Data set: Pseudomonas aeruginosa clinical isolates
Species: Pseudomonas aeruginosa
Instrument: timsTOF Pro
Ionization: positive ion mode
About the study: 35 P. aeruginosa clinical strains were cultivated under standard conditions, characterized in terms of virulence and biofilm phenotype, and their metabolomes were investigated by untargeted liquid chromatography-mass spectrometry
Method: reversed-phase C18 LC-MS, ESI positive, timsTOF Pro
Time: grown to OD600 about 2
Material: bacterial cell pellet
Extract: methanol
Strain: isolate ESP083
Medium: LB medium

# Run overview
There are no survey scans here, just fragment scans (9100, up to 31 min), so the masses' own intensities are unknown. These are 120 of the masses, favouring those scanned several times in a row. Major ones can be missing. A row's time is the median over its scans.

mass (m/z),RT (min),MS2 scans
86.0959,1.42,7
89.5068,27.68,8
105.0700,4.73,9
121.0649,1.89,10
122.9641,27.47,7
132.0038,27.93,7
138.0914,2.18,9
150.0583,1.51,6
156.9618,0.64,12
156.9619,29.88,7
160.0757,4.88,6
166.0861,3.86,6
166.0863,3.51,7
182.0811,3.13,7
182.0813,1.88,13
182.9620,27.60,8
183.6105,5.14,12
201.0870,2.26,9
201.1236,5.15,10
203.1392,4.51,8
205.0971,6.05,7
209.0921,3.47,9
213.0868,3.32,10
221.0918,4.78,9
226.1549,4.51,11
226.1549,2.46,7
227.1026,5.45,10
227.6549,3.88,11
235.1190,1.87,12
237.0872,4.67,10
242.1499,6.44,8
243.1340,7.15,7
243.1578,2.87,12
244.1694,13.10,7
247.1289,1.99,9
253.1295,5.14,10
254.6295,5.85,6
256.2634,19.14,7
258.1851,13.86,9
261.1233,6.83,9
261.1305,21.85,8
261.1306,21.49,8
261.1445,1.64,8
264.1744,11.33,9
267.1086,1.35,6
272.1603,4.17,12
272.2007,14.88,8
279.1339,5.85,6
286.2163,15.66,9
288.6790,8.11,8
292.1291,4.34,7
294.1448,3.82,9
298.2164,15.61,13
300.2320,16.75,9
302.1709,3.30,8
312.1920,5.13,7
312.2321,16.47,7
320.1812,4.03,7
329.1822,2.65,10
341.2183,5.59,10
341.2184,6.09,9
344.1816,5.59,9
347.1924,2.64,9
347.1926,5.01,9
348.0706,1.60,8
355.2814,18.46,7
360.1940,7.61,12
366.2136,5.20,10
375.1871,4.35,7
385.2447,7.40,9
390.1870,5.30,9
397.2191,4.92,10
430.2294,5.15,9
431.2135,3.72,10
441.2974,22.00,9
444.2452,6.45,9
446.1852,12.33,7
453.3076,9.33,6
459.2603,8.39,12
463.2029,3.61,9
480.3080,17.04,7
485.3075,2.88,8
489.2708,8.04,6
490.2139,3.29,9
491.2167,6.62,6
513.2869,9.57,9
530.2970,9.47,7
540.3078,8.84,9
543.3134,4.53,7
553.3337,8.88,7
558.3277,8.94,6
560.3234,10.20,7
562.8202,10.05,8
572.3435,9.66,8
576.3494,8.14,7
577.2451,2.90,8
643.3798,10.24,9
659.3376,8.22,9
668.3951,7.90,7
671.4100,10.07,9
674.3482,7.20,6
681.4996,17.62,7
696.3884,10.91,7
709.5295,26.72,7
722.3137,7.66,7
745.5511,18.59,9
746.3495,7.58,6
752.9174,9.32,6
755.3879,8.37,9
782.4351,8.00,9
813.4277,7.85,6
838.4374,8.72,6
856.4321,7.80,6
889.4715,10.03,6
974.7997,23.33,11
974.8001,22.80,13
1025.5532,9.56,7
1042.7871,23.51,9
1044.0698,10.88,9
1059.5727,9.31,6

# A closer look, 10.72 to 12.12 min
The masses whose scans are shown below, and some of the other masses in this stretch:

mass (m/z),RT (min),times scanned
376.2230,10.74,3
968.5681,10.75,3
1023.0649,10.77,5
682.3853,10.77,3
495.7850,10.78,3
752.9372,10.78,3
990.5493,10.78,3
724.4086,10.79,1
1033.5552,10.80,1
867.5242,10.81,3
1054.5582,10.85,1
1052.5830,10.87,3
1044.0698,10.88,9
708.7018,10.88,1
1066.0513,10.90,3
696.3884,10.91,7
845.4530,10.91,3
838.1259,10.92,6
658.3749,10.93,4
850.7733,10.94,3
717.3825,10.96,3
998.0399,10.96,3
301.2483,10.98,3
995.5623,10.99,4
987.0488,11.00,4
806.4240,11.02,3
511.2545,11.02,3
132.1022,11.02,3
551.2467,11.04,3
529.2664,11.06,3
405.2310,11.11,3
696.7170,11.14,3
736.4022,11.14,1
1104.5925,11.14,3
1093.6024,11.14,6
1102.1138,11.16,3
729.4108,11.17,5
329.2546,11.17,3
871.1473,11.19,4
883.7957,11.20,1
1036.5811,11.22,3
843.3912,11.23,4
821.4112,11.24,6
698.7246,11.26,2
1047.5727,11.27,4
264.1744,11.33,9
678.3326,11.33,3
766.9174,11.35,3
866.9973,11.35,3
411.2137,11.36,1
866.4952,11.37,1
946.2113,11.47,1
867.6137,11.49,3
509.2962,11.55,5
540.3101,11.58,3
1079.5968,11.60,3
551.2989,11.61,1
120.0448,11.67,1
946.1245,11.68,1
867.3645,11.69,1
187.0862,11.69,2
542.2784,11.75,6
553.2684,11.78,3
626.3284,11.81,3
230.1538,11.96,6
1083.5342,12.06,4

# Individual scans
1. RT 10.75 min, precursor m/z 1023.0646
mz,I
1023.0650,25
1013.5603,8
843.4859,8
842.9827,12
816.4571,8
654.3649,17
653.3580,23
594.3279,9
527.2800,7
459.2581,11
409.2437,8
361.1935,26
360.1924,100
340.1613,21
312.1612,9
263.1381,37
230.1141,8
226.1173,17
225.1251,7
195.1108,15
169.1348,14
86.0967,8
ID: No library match. Formula: undetermined. Small ions: 86.0967 C5H12N+.

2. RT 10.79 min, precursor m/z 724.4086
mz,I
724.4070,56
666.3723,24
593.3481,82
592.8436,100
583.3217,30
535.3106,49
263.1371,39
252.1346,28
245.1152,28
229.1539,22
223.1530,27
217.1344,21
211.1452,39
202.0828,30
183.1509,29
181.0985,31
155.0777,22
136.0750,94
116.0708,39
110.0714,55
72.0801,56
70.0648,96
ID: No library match. Formula: undetermined. Small ions: 116.0708 C5H10NO2+, 110.0714 C5H8N3+, 70.0648 C4H8N+.

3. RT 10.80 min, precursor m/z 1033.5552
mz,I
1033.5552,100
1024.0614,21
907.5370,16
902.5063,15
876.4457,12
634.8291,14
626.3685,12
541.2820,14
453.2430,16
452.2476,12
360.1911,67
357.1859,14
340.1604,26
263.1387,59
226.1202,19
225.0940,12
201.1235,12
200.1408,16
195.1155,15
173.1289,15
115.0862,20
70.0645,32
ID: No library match. Formula: undetermined. Small ions: 173.1289 C8H17N2O2+, 115.0862 C5H11N2O+.

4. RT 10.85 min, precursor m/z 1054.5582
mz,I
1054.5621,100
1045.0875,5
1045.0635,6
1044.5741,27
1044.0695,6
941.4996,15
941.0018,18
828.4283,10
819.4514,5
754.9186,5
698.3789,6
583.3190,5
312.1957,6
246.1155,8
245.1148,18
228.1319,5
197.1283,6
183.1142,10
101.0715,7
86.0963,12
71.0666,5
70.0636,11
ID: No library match. Formula: undetermined. Small ions: 101.0715 C4H9N2O+, 86.0963 C5H12N+.

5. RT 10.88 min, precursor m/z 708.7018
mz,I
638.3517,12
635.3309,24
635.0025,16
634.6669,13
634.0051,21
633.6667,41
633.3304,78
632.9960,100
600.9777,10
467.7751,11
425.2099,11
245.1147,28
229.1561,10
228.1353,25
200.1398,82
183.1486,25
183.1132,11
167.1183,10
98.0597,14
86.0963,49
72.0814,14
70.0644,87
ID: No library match. Formula: undetermined. Small ions: 167.1183 C9H15N2O+, 98.0597 C5H8NO+, 86.0963 C5H12N+.

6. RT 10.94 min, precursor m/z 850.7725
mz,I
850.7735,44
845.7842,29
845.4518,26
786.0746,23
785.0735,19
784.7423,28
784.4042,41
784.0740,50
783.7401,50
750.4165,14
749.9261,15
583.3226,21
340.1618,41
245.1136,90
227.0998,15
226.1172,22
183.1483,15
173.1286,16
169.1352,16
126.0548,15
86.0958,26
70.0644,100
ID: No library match. Formula: undetermined. Small ions: 173.1286 C8H17N2O2+, 126.0548 C6H8NO2+, 86.0958 C5H12N+.

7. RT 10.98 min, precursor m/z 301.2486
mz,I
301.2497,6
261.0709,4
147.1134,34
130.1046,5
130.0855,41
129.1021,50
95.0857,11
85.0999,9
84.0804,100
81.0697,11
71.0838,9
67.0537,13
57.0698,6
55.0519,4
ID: Tentatively Lys-C10:0, CCCCCCCCCC(=O)NC(CCCCN)C(=O)O (C16H32N2O3, [M+H]+). Estimated probability 0.63.
Peaks:
- m/z 57.0698 C4H9+
- m/z 67.0537 C5H7+
- m/z 81.0697 C6H9+
- m/z 84.0804 C5H10N+
- m/z 95.0857 C7H11+
- m/z 129.1021 C6H13N2O+
- m/z 130.0855 C6H12NO2+
- m/z 147.1134 C6H15N2O2+
- m/z 301.2497 C16H33N2O3+ (precursor)
Chance of each structure for C16H32N2O3 [M+H]+:
- Lys-C10:0, CCCCCCCCCC(=O)NC(CCCCN)C(=O)O, p=0.63
- something else, p=0.37

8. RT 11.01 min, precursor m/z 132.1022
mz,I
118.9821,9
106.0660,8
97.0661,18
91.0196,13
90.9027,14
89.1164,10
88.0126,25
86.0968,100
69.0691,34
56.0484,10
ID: [M+H]+ of C6H13NO2; a weak lead is Leucine, CC(C)CC(N)C(=O)O or something close to it. This scan alone may not settle the call. Estimated probability 0.62.
Peaks:
- m/z 69.0691 C5H9+ loss of CH5NO2
- m/z 86.0968 C5H12N+ loss of CH2O2

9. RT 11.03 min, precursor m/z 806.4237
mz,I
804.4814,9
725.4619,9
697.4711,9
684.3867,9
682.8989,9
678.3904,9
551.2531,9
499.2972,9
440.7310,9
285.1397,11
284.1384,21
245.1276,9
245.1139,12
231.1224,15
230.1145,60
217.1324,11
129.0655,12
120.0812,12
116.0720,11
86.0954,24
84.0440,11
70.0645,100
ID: Tentative composition C45H56N7O7+. Estimated probability 0.83.
Peaks:
- m/z 70.0645 C4H8N+
- m/z 84.0440 C4H6NO+
- m/z 120.0812 C8H10N+
- m/z 129.0655 C5H9N2O2+
- m/z 217.1324 C11H15N5+•
- m/z 231.1224 C11H19O5+
- m/z 245.1276 C14H17N2O2+
- m/z 499.2972 C32H39N2O3+
- m/z 551.2531 C34H35N2O5+
- m/z 684.3867 C38H50N7O5+

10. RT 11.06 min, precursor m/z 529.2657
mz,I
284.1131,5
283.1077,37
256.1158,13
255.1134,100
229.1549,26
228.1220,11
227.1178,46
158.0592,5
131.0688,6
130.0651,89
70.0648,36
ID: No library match. Candidate ion formulas, none certain: C27H37N4O7+ 0.16. Small ions: 130.0651 C9H8N+, 70.0648 C4H8N+.

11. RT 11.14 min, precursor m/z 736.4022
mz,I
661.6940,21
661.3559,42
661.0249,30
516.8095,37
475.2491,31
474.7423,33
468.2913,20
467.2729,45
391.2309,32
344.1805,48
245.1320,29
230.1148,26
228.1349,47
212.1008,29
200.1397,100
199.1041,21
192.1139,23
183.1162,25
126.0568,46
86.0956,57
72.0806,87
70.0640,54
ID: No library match. Formula: undetermined. Small ions: 72.0806 C4H10N+.

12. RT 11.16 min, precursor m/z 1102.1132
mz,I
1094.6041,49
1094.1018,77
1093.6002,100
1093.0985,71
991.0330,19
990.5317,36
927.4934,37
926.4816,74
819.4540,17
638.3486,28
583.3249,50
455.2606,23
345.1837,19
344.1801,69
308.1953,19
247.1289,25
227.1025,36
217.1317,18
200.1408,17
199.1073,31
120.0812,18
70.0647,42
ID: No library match. Formula: undetermined. Small ions: 120.0812 C8H10N+, 70.0647 C4H8N+.

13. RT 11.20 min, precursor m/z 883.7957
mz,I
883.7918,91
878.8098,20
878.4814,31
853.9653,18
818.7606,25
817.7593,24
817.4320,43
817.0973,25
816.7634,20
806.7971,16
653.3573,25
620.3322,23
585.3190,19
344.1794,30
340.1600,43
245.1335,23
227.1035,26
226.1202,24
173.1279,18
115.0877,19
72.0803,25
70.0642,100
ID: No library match. Formula: undetermined. Small ions: 72.0803 C4H10N+.

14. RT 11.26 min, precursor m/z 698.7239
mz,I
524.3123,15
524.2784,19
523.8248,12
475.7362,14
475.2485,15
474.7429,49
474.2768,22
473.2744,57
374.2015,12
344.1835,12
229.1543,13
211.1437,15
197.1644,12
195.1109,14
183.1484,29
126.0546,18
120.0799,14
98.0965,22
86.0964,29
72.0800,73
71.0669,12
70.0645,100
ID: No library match. Formula: undetermined. Small ions: 126.0546 C6H8NO2+, 98.0965 C6H12N+, 86.0964 C5H12N+.

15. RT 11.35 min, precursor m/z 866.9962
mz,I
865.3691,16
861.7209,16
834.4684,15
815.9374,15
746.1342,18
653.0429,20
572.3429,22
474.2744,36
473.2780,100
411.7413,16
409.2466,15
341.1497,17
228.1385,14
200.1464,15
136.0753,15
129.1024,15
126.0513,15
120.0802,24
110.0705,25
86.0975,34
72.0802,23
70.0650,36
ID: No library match. Formula: undetermined. Small ions: 136.0753 C8H10NO+, 129.1024 C6H13N2O+, 120.0802 C8H10N+, 72.0802 C4H10N+, 70.0650 C4H8N+.

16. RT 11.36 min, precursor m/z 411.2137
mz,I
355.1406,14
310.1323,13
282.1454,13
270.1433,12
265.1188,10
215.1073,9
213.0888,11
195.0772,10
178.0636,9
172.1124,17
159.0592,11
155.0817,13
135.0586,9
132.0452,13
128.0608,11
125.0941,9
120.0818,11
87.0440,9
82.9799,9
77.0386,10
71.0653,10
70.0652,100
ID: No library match. Formula: undetermined. Small ions: 172.1124 C12H14N+, 155.0817 C7H11N2O2+, 87.0440 C4H7O2+, 77.0386 C6H5+, 70.0652 C4H8N+.

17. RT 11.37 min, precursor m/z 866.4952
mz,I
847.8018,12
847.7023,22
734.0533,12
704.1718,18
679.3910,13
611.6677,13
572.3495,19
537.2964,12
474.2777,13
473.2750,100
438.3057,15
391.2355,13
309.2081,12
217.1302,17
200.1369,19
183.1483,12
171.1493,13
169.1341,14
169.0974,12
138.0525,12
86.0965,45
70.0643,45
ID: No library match. Formula: undetermined. Small ions: 171.1493 C9H19N2O+, 169.1341 C9H17N2O+, 169.0974 C8H13N2O2+, 86.0965 C5H12N+.

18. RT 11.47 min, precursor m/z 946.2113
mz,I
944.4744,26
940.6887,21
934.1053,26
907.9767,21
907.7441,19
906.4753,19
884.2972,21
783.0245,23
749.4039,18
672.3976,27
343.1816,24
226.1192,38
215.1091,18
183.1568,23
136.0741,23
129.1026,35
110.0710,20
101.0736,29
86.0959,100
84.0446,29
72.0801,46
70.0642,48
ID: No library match. Formula: undetermined. Small ions: 129.1026 C6H13N2O+, 110.0710 C5H8N3+, 86.0959 C5H12N+, 84.0446 C4H6NO+.

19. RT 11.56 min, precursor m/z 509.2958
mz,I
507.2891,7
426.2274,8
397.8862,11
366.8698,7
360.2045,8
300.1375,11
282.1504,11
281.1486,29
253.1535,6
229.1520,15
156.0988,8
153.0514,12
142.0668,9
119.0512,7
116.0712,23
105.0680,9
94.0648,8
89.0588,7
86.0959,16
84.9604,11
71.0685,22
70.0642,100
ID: Likely formula C25H40N4O7 ([M+H]+, ion C25H41N4O7+). This scan alone may not settle the call. Estimated probability 0.85.
Peaks:
- m/z 70.0642 C4H8N+
- m/z 86.0959 C5H12N+
- m/z 94.0648 C6H8N+
- m/z 116.0712 C5H10NO2+
- m/z 153.0514 C3H9N2O5+
- m/z 281.1486 C14H21N2O4+

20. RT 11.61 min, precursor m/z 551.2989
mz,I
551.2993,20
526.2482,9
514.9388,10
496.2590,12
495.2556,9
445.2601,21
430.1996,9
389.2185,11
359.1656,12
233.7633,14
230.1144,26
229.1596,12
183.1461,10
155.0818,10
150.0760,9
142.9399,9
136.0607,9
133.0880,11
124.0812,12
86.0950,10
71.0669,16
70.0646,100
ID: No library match. Formula: undetermined. Small ions: 155.0818 C7H11N2O2+, 150.0760 C5H12NO4+, 70.0646 C4H8N+.

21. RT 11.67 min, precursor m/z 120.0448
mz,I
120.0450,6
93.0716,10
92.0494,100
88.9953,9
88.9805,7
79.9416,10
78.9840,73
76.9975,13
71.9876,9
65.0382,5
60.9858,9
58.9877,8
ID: Tentative composition C7H6NO+. This scan alone may not settle the call. Estimated probability 0.68.
Peaks:
- m/z 65.0382 C5H5+ loss of C2HNO
- m/z 92.0494 C6H6N+ loss of CO
- m/z 120.0450 C7H6NO+ (precursor)

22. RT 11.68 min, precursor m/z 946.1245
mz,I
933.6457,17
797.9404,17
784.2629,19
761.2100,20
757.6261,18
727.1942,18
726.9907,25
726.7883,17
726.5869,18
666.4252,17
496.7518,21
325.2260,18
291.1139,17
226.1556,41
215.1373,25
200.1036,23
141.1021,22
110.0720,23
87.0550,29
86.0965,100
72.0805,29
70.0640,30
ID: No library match. Formula: undetermined. Small ions: 141.1021 C7H13N2O+, 87.0550 C3H7N2O+, 86.0965 C5H12N+, 72.0805 C4H10N+.

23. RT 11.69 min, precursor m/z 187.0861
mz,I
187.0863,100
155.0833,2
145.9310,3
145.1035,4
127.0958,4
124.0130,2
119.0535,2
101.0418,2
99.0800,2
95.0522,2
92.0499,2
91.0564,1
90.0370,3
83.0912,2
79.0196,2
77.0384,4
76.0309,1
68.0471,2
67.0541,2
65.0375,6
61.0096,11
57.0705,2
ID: Ion formula C11H11N2O+; adduct and structure open. This scan alone may not settle the call.

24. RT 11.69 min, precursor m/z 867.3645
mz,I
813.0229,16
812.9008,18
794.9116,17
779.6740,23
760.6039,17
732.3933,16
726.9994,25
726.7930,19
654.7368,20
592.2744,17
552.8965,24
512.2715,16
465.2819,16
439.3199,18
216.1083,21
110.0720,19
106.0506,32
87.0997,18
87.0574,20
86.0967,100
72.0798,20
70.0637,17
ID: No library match. Formula: undetermined. Small ions: 86.0967 C5H12N+.

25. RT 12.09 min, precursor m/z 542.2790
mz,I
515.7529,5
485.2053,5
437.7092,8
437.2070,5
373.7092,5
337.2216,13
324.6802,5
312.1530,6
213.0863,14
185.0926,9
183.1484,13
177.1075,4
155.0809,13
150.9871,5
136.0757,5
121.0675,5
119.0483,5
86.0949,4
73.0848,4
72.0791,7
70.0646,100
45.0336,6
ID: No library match. Formula: undetermined. Small ions: 70.0646 C4H8N+, 45.0336 C2H5O+.

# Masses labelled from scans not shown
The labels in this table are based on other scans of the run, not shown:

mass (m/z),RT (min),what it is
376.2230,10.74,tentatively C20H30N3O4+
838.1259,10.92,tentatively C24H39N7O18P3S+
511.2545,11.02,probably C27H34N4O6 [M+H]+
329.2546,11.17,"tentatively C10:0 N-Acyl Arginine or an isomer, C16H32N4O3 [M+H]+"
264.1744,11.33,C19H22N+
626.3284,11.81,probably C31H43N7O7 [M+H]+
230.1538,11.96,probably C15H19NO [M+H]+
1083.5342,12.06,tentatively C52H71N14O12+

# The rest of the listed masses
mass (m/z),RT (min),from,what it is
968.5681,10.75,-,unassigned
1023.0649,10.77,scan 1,unassigned
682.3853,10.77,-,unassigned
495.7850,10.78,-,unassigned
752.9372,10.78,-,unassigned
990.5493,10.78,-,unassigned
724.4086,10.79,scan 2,unassigned
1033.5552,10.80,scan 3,unassigned
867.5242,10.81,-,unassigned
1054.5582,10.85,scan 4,unassigned
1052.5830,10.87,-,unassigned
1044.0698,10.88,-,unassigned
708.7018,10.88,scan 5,unassigned
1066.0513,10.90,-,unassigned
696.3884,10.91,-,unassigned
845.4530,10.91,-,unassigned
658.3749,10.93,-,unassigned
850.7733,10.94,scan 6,unassigned
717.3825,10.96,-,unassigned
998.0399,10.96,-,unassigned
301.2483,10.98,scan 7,"tentatively Lys-C10:0, C16H32N2O3 [M+H]+"
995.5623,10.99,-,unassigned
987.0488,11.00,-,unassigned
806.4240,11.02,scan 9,tentatively C45H56N7O7+
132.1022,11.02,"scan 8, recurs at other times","tentatively Leucine or an isomer, C6H13NO2 [M+H]+ (perhaps background, or a peak's tail)"
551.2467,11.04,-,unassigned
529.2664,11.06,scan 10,unassigned
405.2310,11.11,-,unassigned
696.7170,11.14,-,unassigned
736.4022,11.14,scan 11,unassigned
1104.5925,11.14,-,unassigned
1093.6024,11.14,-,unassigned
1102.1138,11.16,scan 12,unassigned
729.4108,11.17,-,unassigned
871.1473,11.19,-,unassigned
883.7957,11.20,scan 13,unassigned
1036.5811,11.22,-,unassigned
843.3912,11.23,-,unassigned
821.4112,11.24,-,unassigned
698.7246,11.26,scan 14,unassigned
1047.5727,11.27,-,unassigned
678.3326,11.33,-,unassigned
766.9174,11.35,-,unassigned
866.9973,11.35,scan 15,unassigned
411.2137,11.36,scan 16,unassigned
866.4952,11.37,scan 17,unassigned
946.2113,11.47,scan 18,unassigned
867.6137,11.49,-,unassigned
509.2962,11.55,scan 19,probably C25H40N4O7 [M+H]+
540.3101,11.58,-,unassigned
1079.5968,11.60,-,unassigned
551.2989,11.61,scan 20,unassigned
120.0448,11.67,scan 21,tentatively C7H6NO+
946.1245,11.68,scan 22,unassigned
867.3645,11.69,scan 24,unassigned
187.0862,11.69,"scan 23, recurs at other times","probably C11H11N2O+ (perhaps background, or a peak's tail)"
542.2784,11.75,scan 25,unassigned
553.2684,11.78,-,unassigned